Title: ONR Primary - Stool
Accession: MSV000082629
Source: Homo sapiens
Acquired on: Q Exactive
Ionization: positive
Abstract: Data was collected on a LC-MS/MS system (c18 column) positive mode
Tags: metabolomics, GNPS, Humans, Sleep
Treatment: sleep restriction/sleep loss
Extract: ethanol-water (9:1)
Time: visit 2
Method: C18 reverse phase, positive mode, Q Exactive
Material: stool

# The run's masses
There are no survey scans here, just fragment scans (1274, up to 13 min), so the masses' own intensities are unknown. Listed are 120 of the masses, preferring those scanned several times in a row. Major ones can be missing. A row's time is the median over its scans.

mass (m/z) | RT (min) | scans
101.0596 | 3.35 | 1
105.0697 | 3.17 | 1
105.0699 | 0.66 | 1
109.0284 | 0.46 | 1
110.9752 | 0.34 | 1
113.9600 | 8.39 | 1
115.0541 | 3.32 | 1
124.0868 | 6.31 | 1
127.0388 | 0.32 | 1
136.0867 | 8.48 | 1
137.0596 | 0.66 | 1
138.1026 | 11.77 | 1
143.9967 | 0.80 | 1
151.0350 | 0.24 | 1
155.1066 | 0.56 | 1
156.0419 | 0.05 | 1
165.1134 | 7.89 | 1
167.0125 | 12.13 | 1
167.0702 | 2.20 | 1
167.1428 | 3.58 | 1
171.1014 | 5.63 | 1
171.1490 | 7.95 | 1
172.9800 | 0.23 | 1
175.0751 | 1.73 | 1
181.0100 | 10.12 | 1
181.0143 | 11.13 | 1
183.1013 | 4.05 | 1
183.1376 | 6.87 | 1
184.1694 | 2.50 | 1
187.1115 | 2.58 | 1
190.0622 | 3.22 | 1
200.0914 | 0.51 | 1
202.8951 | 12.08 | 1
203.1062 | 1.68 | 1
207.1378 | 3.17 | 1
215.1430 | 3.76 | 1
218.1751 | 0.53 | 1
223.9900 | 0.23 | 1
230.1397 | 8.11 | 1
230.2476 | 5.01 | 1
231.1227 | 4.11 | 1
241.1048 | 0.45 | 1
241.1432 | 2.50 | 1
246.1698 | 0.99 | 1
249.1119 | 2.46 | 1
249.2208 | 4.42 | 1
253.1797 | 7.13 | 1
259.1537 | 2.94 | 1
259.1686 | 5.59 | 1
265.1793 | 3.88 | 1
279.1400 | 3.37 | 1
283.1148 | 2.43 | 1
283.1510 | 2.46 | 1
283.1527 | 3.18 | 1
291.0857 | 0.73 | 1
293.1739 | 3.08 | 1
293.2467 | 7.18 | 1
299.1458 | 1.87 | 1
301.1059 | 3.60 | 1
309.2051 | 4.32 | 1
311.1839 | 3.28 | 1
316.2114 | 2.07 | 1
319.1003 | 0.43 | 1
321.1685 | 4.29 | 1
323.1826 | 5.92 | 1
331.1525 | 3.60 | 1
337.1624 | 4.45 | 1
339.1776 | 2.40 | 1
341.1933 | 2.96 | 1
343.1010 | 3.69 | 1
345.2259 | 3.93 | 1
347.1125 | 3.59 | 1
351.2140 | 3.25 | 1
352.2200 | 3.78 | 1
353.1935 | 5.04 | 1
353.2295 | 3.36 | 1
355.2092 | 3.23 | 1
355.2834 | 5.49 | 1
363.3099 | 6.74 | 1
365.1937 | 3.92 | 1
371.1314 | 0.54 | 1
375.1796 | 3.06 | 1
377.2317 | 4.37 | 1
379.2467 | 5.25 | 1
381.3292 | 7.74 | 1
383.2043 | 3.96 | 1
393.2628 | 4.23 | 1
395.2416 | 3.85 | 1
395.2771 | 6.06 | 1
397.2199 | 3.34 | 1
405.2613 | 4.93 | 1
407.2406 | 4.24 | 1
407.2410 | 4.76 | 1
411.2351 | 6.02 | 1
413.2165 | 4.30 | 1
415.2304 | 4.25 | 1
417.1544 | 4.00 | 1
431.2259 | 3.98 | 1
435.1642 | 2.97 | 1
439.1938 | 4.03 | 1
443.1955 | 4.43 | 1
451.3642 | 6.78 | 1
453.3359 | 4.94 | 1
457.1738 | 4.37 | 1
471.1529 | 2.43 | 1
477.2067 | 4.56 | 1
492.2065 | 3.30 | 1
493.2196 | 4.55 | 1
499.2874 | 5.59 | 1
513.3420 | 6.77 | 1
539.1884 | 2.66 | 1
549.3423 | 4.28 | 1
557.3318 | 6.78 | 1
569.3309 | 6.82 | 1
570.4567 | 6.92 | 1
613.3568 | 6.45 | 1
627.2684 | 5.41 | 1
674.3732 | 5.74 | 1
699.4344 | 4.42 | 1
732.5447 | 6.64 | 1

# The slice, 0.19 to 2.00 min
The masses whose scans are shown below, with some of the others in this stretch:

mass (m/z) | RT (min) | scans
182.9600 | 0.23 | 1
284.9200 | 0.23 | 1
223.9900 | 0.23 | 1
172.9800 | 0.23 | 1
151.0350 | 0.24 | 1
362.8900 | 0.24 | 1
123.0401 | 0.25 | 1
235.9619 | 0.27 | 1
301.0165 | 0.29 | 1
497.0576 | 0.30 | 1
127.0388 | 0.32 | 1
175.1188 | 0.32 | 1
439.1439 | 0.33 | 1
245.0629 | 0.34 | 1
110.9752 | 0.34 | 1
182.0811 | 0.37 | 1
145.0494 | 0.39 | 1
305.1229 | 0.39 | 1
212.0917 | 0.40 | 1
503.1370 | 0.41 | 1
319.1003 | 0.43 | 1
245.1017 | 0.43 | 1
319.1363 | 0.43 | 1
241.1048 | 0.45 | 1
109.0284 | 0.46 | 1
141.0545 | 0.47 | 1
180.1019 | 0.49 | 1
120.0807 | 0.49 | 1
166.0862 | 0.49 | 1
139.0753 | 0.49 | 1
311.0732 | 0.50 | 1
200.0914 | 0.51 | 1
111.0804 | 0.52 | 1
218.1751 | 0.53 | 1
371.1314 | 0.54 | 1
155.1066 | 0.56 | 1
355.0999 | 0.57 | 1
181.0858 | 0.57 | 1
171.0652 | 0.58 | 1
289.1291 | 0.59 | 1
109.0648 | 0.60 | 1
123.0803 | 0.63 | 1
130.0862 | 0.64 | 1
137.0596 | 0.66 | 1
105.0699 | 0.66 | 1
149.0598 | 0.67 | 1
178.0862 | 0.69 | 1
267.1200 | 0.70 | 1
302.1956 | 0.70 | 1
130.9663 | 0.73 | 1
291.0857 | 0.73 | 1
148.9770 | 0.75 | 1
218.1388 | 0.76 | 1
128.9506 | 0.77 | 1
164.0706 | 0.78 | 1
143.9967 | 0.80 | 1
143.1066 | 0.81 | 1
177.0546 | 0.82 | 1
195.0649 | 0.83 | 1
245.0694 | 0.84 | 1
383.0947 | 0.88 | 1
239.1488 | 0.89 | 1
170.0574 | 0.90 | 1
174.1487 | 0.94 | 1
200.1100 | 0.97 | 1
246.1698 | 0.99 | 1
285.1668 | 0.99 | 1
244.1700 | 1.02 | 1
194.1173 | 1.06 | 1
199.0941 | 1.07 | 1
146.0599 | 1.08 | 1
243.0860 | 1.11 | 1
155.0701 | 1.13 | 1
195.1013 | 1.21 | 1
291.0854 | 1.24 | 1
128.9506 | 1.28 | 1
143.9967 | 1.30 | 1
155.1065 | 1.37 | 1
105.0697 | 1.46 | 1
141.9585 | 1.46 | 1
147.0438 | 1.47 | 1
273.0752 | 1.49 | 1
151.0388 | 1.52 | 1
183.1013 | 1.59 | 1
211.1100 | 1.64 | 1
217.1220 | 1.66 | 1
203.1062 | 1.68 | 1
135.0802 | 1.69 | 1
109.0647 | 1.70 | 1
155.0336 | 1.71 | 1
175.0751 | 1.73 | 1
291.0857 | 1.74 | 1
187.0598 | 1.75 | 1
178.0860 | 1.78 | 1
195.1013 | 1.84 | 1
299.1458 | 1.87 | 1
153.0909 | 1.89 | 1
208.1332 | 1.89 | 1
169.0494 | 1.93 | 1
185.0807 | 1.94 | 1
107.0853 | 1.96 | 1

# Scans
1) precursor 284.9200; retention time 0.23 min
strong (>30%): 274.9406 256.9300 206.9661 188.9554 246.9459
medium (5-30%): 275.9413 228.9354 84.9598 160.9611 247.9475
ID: Likely inorganic or metal-containing ion.

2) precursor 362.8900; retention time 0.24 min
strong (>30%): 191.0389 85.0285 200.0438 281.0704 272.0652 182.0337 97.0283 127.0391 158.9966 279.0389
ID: Likely inorganic or metal-containing ion. This scan alone may not settle the call.

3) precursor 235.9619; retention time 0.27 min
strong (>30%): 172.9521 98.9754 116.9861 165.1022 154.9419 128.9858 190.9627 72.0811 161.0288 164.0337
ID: Unknown.

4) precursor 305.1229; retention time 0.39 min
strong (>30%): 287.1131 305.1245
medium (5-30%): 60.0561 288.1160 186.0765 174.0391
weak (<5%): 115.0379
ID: Neutral losses: H2O to 287.1131. Formula candidates: C13H21O8+ 0.88. If right, neutral C13H20O8, [M+H]+.

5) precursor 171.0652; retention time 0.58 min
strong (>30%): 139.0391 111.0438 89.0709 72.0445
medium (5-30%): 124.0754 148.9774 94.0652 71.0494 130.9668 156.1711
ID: C8H11O4+; most likely C8H10O4 as [M+H]+. No structure assigned.
Assigned peaks:
71.0494 C4H7O+ (loss of C4H4O3)
111.0438 C6H7O2+ (loss of C2H4O2)
139.0391 C7H7O3+ (loss of CH4O)

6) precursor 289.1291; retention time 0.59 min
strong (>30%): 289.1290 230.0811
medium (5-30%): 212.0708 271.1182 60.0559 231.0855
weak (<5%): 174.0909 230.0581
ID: Ion formula probably C14H17N4O3+.
Assigned peaks:
174.0909 C11H12NO+ (loss of C3H5N3O2)
212.0708 C13H10NO2+ (loss of CH7N3O)
230.0811 C13H12NO3+ (loss of CH5N3)
271.1182 C14H15N4O2+ (loss of H2O)
289.1290 C14H17N4O3+ precursor

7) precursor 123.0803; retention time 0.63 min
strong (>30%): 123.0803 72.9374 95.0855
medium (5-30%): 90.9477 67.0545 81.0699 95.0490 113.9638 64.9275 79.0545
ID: C8H11O+; most likely C8H10O as [M+H]+. No structure assigned.

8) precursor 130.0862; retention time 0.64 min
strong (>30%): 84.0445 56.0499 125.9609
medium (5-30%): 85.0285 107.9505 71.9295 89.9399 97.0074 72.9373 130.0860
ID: C6H12NO2+; most likely C6H11NO2 as [M+H]+. No structure assigned.
Assigned peaks:
56.0499 C3H6N+ (loss of C3H6O2)
84.0445 C4H6NO+ (loss of C2H6O)
85.0285 C4H5O2+ (loss of C2H7N)
130.0860 C6H12NO2+ precursor

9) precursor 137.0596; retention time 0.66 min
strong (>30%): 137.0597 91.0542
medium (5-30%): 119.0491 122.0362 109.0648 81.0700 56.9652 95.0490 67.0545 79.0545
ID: C8H9O2+; most likely C8H8O2 as [M+H]+. No structure assigned.
Assigned peaks:
67.0545 C5H7+ (loss of C3H2O2)
79.0545 C6H7+ (loss of C2H2O2)
81.0700 C6H9+ (loss of C2O2)
91.0542 C7H7+ (loss of CH2O2)
95.0490 C6H7O+ (loss of C2H2O)
109.0648 C7H9O+ (loss of CO)
119.0491 C8H7O+ (loss of H2O)
122.0362 C7H6O2+•
137.0597 C8H9O2+ precursor
Chance of each structure for C8H8O2 [M+H]+:
3,4-Dihydroxystyrene, C=Cc1ccc(O)c(O)c1 0.08
3-ethylcyclohexa-3,5-diene-1,2-dione, CCC1=CC=CC(=O)C1=O 0.07
cycloocta-5,7-diene-1,4-dione, O=C1C=CC=CC(=O)CC1 0.04
something else 0.81

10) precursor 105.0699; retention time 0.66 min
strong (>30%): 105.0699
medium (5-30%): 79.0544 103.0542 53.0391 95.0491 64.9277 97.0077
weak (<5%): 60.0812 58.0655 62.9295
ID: Ion formula C8H9+; adduct and structure open.

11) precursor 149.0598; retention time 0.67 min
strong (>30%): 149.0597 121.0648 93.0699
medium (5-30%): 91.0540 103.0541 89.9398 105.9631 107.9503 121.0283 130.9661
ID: Ion formula C9H9O2+; adduct and structure open.
Assigned peaks:
91.0540 C7H7+ (loss of C2H2O2)
93.0699 C7H9+ (loss of C2O2)
103.0541 C8H7+ (loss of CH2O2)
121.0283 C7H5O2+ (loss of C2H4)
121.0648 C8H9O+ (loss of CO)
149.0597 C9H9O2+ precursor

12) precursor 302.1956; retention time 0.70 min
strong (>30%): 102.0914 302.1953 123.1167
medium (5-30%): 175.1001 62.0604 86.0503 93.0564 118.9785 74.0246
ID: [M+H]+ of C15H27NO5; best candidate, uncertain: CC1(C)CC(OC(=O)CCC(=O)O)CC(C)(C)N1CCO.
Assigned peaks:
62.0604 C2H8NO+
74.0246 C2H4NO2+
102.0914 C5H12NO+
123.1167 C9H15+ (loss of C6H13NO5)
302.1953 C15H28NO5+ precursor
Chance of each structure for C15H27NO5 [M+H]+:
CC1(C)CC(OC(=O)CCC(=O)O)CC(C)(C)N1CCO 0.70
something else 0.30

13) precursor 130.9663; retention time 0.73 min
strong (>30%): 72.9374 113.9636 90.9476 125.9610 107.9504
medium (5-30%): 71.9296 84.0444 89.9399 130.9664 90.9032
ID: Likely inorganic or metal-containing ion.

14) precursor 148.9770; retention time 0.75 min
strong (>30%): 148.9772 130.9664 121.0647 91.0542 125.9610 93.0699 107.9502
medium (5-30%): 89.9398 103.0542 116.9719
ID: Reads as iron adduct ion (FeC2H7NO3+).

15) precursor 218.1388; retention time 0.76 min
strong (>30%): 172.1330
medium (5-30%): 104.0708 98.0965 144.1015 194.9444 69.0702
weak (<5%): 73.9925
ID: Ion formula C10H20NO4+; adduct and structure open. Likely class: Carboxylic acids and derivatives.
Assigned peaks:
69.0702 C5H9+ (loss of C5H11NO4)
98.0965 C6H12N+ (loss of C4H8O4)
104.0708 C4H10NO2+ (loss of C6H10O2)
144.1015 C7H14NO2+ (loss of C3H6O2)
172.1330 C9H18NO2+ (loss of CH2O2)

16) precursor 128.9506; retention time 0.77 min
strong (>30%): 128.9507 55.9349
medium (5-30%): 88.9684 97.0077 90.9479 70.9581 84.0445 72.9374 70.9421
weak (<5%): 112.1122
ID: Likely inorganic or metal-containing ion.

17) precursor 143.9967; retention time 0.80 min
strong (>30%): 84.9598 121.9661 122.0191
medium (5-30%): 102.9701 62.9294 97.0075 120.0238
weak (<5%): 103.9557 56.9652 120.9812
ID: Likely inorganic or metal-containing ion.

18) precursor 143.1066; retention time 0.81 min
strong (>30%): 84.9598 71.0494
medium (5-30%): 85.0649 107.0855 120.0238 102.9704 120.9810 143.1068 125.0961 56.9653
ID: Ion formula C8H15O2+; adduct and structure open.

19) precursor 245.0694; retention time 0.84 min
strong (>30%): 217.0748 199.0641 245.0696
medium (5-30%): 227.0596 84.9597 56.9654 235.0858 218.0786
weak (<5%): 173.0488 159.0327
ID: Likely metal adduct ion.

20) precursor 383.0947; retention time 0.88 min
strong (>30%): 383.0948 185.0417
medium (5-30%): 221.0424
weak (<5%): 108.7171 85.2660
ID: C15H20NaO10+; most likely C15H20O10 as [M+Na]+. No structure assigned.
Assigned peaks:
185.0417 C6H10NaO5+ (loss of C9H10O5)
221.0424 C9H10NaO5+ (loss of C6H10O5)
383.0948 C15H20NaO10+ precursor
Chance of each structure for C15H20O10 [M+Na]+:
Glucosyringic acid, COc1cc(C(=O)O)cc(OC)c1OC1OC(CO)C(O)C(O)C1O 0.14
Benzoic acid + 1O, 2MeO, O-Hex, COc1cc(C(=O)OC2OC(CO)C(O)C(O)C2O)cc(OC)c1O 0.08
COc1cc(C(=O)OC2OC(CO)C(O)C(O)C2O)cc(O)c1OC 0.03
something else 0.75

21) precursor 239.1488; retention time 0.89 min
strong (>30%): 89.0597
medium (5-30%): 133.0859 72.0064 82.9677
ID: [M+H]+ of C10H22O6; best candidate, uncertain: pentaethylene glycol, OCCOCCOCCOCCOCCO.
Assigned peaks:
89.0597 C4H9O2+ (loss of C6H14O4)
133.0859 C6H13O3+ (loss of C4H10O3)
Chance of each structure for C10H22O6 [M+H]+:
pentaethylene glycol, OCCOCCOCCOCCOCCO 0.68
something else 0.32

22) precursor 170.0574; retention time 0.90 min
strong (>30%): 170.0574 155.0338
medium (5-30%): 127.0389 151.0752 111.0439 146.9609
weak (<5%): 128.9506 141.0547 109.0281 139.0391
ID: Low-mass fragments fit 155.0338 C7H7O4+, 141.0547 C7H9O3+, 139.0391 C7H7O3+, 127.0389 C6H7O3+, 111.0439 C6H7O2+, 109.0281 C6H5O2+. Formula candidates: C4H13NO4P+ 0.34.

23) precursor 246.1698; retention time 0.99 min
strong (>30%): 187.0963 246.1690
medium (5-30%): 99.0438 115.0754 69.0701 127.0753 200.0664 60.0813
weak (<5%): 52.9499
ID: C12H24NO4+; most likely C12H24NO4 as [M]+. No structure assigned. Likely class: Organonitrogen compounds.
Assigned peaks:
60.0813 C3H10N+ (loss of C9H14O4)
69.0701 C5H9+ (loss of C7H15NO4)
99.0438 C5H7O2+ (loss of C7H17NO2)
115.0754 C6H11O2+ (loss of C6H13NO2)
127.0753 C7H11O2+ (loss of C5H13NO2)
187.0963 C9H15O4+ (loss of C3H9N)
246.1690 C12H24NO4+ precursor

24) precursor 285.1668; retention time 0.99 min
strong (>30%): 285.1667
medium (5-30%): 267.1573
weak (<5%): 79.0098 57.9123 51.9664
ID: Ion formula probably C13H26NaO5+.
Assigned peaks:
267.1573 C13H24NaO4+ (loss of H2O)
285.1667 C13H26NaO5+ precursor

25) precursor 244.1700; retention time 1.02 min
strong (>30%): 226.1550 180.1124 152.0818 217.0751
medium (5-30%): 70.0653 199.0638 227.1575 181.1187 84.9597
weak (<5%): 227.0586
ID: Low-mass fragments fit 70.0653 C4H8N+. Possible markers: 70.0653 (proline immonium).

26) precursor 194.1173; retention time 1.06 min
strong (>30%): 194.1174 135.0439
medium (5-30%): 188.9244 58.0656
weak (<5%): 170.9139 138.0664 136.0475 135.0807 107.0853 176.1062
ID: Tentatively (4-carboxyphenyl)methyl-trimethylazanium, C[N+](C)(C)Cc1ccc(C(=O)O)cc1 or a related isomer (C11H16NO2, [M]+).
Assigned peaks:
58.0656 C3H8N+ (loss of C8H8O2)
135.0439 C8H7O2+ (loss of C3H9N)
194.1174 C11H16NO2+ precursor
Chance of each structure for C11H16NO2 [M]+:
(4-carboxyphenyl)methyl-trimethylazanium, C[N+](C)(C)Cc1ccc(C(=O)O)cc1 0.39
(3-carboxyphenyl)methyl-trimethylazanium, C[N+](C)(C)Cc1cccc(C(=O)O)c1 0.03
something else 0.58

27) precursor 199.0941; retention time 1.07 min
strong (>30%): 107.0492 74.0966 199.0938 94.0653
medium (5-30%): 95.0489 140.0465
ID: Low-mass fragments fit 94.0653 C6H8N+.

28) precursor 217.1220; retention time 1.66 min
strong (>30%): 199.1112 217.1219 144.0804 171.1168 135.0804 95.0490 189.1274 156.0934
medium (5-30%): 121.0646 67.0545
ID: Ion formula C14H17O2+; adduct and structure open.
Assigned peaks:
67.0545 C5H7+ (loss of C9H10O2)
95.0490 C6H7O+ (loss of C8H10O)
121.0646 C8H9O+ (loss of C6H8O)
135.0804 C9H11O+ (loss of C5H6O)
156.0934 C12H12+•
171.1168 C13H15+ (loss of CH2O2)
189.1274 C13H17O+ (loss of CO)
199.1112 C14H15O+ (loss of H2O)
217.1219 C14H17O2+ precursor

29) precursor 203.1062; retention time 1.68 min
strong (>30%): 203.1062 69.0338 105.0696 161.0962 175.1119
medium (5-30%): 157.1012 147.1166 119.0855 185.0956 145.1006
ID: Ion formula C13H15O2+; adduct and structure open.
Assigned peaks:
69.0338 C4H5O+ (loss of C9H10O)
105.0696 C8H9+ (loss of C5H6O2)
119.0855 C9H11+ (loss of C4H4O2)
145.1006 C11H13+ (loss of C2H2O2)
147.1166 C11H15+ (loss of C2O2)
157.1012 C12H13+ (loss of CH2O2)
161.0962 C11H13O+ (loss of C2H2O)
175.1119 C12H15O+ (loss of CO)
185.0956 C13H13O+ (loss of H2O)
203.1062 C13H15O2+ precursor

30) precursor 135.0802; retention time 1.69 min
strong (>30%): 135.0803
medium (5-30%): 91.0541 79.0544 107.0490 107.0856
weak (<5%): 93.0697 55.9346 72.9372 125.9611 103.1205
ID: Ion formula C9H11O+; adduct and structure open.
Assigned peaks:
79.0544 C6H7+ (loss of C3H4O)
91.0541 C7H7+ (loss of C2H4O)
93.0697 C7H9+ (loss of C2H2O)
107.0490 C7H7O+ (loss of C2H4)
107.0856 C8H11+ (loss of CO)
135.0803 C9H11O+ precursor

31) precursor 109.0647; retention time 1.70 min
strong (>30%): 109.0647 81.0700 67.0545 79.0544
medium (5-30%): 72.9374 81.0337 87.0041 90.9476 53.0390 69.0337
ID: C7H9O+; most likely C7H8O as [M+H]+. No structure assigned.
Assigned peaks:
53.0390 C4H5+ (loss of C3H4O)
67.0545 C5H7+ (loss of C2H2O)
69.0337 C4H5O+ (loss of C3H4)
79.0544 C6H7+ (loss of CH2O)
81.0337 C5H5O+ (loss of C2H4)
81.0700 C6H9+ (loss of CO)
109.0647 C7H9O+ precursor
Chance of each structure for C7H8O [M+H]+:
2-Allylfuran, C=CCc1ccco1 0.06
3-prop-2-enylfuran, C=CCc1ccoc1 0.04
something else 0.90

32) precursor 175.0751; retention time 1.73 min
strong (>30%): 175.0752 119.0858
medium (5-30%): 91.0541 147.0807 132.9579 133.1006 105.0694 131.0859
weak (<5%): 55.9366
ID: Ion formula C11H11O2+; adduct and structure open.
Assigned peaks:
91.0541 C7H7+ (loss of C4H4O2)
105.0694 C8H9+ (loss of C3H2O2)
119.0858 C9H11+ (loss of C2O2)
131.0859 C10H11+ (loss of CO2)
147.0807 C10H11O+ (loss of CO)
175.0752 C11H11O2+ precursor

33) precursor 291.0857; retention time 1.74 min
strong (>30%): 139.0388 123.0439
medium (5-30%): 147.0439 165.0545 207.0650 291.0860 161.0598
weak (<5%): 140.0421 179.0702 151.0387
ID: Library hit: epicatechin; C15H14O6; [M+H]+; Oc1cc(O)c2c(c1)OC(c1ccc(O)c(O)c1)C(O)C2. The isomer 3`,4,4`,5,7-Pentahydroxyflavan (Oc1cc(O)c2c(c1)OC(c1ccc(O)c(O)c1)CC2O) fits about as well.
Assigned peaks:
123.0439 C7H7O2+ (loss of C8H8O4)
139.0388 C7H7O3+ (loss of C8H8O3)
147.0439 C9H7O2+ (loss of C6H8O4)
151.0387 C8H7O3+ (loss of C7H8O3)
161.0598 C10H9O2+ (loss of C5H6O4)
165.0545 C9H9O3+ (loss of C6H6O3)
179.0702 C10H11O3+ (loss of C5H4O3)
207.0650 C11H11O4+ (loss of C4H4O2)
291.0860 C15H15O6+ precursor

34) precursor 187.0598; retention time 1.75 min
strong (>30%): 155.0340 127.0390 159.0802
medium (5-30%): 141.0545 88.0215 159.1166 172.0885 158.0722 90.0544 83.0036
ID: C8H11O5+; most likely C8H10O5 as [M+H]+. No structure assigned.
Assigned peaks:
127.0390 C6H7O3+ (loss of C2H4O2)
141.0545 C7H9O3+ (loss of CH2O2)
155.0340 C7H7O4+ (loss of CH4O)
Chance of each structure for C8H10O5 [M+H]+:
dimethyl (2Z,4E)-2-hydroxyhexa-2,4-dienedioate, COC(=O)C=CC=C(O)C(=O)OC 0.05
4R-Talactone B, COC(=O)CC1=C(O)C(=O)OC1C 0.05
something else 0.90

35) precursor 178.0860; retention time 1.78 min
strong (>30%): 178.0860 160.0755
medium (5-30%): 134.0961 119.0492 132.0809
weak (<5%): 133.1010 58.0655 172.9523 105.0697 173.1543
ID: C10H12NO2+; most likely C10H11NO2 as [M+H]+. No structure assigned.
Assigned peaks:
58.0655 C3H8N+ (loss of C7H4O2)
105.0697 C8H9+ (loss of C2H3NO2)
119.0492 C8H7O+ (loss of C2H5NO)
132.0809 C9H10N+ (loss of CH2O2)
134.0961 C9H12N+ (loss of CO2)
160.0755 C10H10NO+ (loss of H2O)
178.0860 C10H12NO2+ precursor
Chance of each structure for C10H11NO2 [M+H]+:
CN1CC23CC1C=CC2=CC(=O)O3 0.06
3-(methylaminomethyl)-3H-2-benzofuran-1-one, CNCC1OC(=O)c2ccccc21 0.06
something else 0.88

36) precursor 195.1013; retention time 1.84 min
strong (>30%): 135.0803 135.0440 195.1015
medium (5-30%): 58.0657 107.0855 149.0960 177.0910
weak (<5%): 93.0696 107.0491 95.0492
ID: C11H15O3+; most likely C11H14O3 as [M+H]+. No structure assigned.
Assigned peaks:
93.0696 C7H9+ (loss of C4H6O3)
95.0492 C6H7O+ (loss of C5H8O2)
107.0491 C7H7O+ (loss of C4H8O2)
107.0855 C8H11+ (loss of C3H4O3)
135.0440 C8H7O2+ (loss of C3H8O)
135.0803 C9H11O+ (loss of C2H4O2)
149.0960 C10H13O+ (loss of CH2O2)
177.0910 C11H13O2+ (loss of H2O)
195.1015 C11H15O3+ precursor

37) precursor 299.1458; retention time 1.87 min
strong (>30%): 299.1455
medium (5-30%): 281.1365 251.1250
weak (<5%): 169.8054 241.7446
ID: Ion formula C13H24NaO6+; adduct and structure open.
Assigned peaks:
251.1250 C12H20NaO4+ (loss of CH4O2)
281.1365 C13H22NaO5+ (loss of H2O)
299.1455 C13H24NaO6+ precursor

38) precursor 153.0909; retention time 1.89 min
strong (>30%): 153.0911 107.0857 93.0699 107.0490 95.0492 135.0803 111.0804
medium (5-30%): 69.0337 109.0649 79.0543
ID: Ion formula C9H13O2+; adduct and structure open.
Assigned peaks:
69.0337 C4H5O+ (loss of C5H8O)
79.0543 C6H7+ (loss of C3H6O2)
93.0699 C7H9+ (loss of C2H4O2)
95.0492 C6H7O+ (loss of C3H6O)
107.0490 C7H7O+ (loss of C2H6O)
107.0857 C8H11+ (loss of CH2O2)
109.0649 C7H9O+ (loss of C2H4O)
111.0804 C7H11O+ (loss of C2H2O)
135.0803 C9H11O+ (loss of H2O)
153.0911 C9H13O2+ precursor

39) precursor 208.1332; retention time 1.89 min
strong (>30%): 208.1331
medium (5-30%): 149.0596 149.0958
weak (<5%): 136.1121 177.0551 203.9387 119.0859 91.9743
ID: Ion formula C12H18NO2+; adduct and structure open.
Assigned peaks:
119.0859 C9H11+ (loss of C3H7NO2)
136.1121 C9H14N+ (loss of C3H4O2)
149.0596 C9H9O2+ (loss of C3H9N)
149.0958 C10H13O+ (loss of C2H5NO)
208.1331 C12H18NO2+ precursor

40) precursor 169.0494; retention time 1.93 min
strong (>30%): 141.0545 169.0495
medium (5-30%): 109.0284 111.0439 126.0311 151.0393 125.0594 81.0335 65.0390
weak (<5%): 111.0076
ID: Ion formula C8H9O4+; adduct and structure open.
Assigned peaks:
65.0390 C5H5+ (loss of C3H4O4)
81.0335 C5H5O+ (loss of C3H4O3)
109.0284 C6H5O2+ (loss of C2H4O2)
111.0076 C5H3O3+ (loss of C3H6O)
111.0439 C6H7O2+ (loss of C2H2O2)
125.0594 C7H9O2+ (loss of CO2)
126.0311 C6H6O3+•
141.0545 C7H9O3+ (loss of CO)
151.0393 C8H7O3+ (loss of H2O)
169.0495 C8H9O4+ precursor

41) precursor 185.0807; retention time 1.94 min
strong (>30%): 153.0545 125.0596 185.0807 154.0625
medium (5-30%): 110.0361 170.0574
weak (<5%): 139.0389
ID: [M+H]+ of 3,4,5-Trimethoxyphenol (C9H12O4); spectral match. c1(OC)c(OC)cc(O)cc1OC Isomers are not excluded.
Assigned peaks:
125.0596 C7H9O2+ (loss of C2H4O2)
139.0389 C7H7O3+ (loss of C2H6O)
153.0545 C8H9O3+ (loss of CH4O)
154.0625 C8H10O3+•
185.0807 C9H13O4+ precursor

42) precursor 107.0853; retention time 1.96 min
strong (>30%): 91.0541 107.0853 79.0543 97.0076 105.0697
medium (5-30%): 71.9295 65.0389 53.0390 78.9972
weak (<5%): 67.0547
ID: Ion formula C8H11+; adduct and structure open.
Assigned peaks:
53.0390 C4H5+ (loss of C4H6)
65.0389 C5H5+ (loss of C3H6)
67.0547 C5H7+ (loss of C3H4)
79.0543 C6H7+ (loss of C2H4)
91.0541 C7H7+ (loss of CH4)
107.0853 C8H11+ precursor
Chance of each structure for C8H12O [M+H-H2O]+:
2,5-dimethylcyclohexa-2,4-dien-1-ol, CC1=CC=C(C)C(O)C1 0.07
1,5-dimethylcyclohexa-2,4-dien-1-ol, CC1=CC=CC(C)(O)C1 0.06
1,4-dimethylcyclohexa-2,4-dien-1-ol, CC1=CCC(C)(O)C=C1 0.05
something else 0.82

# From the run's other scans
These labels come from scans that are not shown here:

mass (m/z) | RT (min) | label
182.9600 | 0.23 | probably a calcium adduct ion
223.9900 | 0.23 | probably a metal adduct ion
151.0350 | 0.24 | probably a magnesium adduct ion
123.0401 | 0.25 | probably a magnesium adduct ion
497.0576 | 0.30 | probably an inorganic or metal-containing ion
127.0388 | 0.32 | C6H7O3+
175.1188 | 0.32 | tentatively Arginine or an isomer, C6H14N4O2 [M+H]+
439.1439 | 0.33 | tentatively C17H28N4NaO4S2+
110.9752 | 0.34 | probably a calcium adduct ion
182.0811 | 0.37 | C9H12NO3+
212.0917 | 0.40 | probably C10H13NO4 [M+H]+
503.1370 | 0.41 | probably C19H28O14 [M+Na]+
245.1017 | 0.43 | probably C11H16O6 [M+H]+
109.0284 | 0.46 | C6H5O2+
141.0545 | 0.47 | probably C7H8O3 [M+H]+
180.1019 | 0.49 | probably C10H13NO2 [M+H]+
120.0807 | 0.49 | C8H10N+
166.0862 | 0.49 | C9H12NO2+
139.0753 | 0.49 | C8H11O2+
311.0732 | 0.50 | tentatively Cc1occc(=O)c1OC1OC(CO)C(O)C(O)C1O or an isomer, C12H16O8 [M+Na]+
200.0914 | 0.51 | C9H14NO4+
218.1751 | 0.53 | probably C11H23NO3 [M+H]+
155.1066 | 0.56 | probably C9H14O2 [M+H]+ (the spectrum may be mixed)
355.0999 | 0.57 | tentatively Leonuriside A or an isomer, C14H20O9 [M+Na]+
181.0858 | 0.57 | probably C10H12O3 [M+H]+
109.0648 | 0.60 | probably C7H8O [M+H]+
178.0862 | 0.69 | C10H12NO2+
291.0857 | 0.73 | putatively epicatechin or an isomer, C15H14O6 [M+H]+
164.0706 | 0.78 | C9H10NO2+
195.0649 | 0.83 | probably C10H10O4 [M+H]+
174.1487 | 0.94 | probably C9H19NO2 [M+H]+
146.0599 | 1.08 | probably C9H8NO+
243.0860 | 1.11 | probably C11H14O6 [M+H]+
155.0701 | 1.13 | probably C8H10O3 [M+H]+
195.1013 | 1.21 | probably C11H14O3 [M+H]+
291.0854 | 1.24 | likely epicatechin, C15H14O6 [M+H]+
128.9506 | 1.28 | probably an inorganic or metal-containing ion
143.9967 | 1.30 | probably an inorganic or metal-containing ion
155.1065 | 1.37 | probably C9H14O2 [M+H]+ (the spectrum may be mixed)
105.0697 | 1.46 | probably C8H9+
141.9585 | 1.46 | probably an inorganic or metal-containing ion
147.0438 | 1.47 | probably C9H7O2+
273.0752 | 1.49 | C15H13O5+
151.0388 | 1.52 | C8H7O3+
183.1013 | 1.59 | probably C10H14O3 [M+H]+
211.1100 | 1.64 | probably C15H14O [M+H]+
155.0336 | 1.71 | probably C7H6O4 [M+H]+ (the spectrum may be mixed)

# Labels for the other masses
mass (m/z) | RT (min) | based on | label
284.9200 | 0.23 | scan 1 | probably an inorganic or metal-containing ion
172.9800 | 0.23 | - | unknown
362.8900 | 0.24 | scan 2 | probably an inorganic or metal-containing ion
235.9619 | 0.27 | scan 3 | unknown
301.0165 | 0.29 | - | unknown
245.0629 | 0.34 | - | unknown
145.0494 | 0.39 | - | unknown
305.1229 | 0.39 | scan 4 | unknown
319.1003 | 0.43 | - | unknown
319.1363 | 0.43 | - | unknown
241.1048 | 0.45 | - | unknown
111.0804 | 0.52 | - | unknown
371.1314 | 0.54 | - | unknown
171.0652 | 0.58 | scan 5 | probably C8H10O4 [M+H]+
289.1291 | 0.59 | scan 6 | tentatively C14H17N4O3+
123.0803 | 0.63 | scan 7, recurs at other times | probably C8H10O [M+H]+ (perhaps background, or a peak's tail)
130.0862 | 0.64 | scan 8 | probably C6H11NO2 [M+H]+
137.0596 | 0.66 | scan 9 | probably C8H8O2 [M+H]+
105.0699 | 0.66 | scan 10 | probably C8H9+
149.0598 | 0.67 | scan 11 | C9H9O2+
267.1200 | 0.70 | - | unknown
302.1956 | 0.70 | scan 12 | tentatively CC1(C)CC(OC(=O)CCC(=O)O)CC(C)(C)N1CCO, C15H27NO5 [M+H]+, usually a lab contaminant
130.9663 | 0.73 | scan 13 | probably an inorganic or metal-containing ion
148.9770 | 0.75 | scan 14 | probably an iron adduct ion
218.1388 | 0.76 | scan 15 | C10H20NO4+
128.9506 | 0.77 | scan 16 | probably an inorganic or metal-containing ion
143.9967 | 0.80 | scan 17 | probably an inorganic or metal-containing ion
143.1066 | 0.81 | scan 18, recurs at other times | probably C8H15O2+ (perhaps background, or a peak's tail)
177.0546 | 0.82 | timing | probably [M+H-H2O]+ of the molecule that gives 195.0649 (C10H10O4)
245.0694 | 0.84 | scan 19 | probably a metal adduct ion
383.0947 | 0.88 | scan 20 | probably C15H20O10 [M+Na]+
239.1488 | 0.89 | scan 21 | tentatively pentaethylene glycol, C10H22O6 [M+H]+, usually a lab contaminant
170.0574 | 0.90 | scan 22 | unknown
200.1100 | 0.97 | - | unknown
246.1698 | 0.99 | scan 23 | probably C12H24NO4 [M]+
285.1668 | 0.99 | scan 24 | tentatively C13H26NaO5+
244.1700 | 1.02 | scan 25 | unknown
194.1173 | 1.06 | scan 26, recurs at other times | tentatively (4-carboxyphenyl)methyl-trimethylazanium or an isomer, C11H16NO2 [M]+, usually a lab contaminant (perhaps background, or a peak's tail)
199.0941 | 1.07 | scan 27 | unknown
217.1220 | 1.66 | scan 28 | C14H17O2+
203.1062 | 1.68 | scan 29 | C13H15O2+
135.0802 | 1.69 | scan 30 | C9H11O+
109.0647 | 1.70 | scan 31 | probably C7H8O [M+H]+
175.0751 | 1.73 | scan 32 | C11H11O2+
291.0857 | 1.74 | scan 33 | putatively epicatechin or an isomer, C15H14O6 [M+H]+
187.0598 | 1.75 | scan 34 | probably C8H10O5 [M+H]+
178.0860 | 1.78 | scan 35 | probably C10H11NO2 [M+H]+
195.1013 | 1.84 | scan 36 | probably C11H14O3 [M+H]+
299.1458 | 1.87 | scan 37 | C13H24NaO6+
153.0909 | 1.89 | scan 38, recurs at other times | C9H13O2+ (perhaps background, or a peak's tail)
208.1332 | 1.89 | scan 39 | C12H18NO2+
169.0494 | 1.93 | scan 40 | C8H9O4+
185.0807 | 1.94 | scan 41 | putatively 3,4,5-Trimethoxyphenol, C9H12O4 [M+H]+
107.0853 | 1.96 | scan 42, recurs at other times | C8H11+ (perhaps background, or a peak's tail)

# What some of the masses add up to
- At 0.83 min, 2 masses probably come from one molecule, C10H10O4: 195.0649 [M+H]+ and 177.0546 [M+H-H2O]+.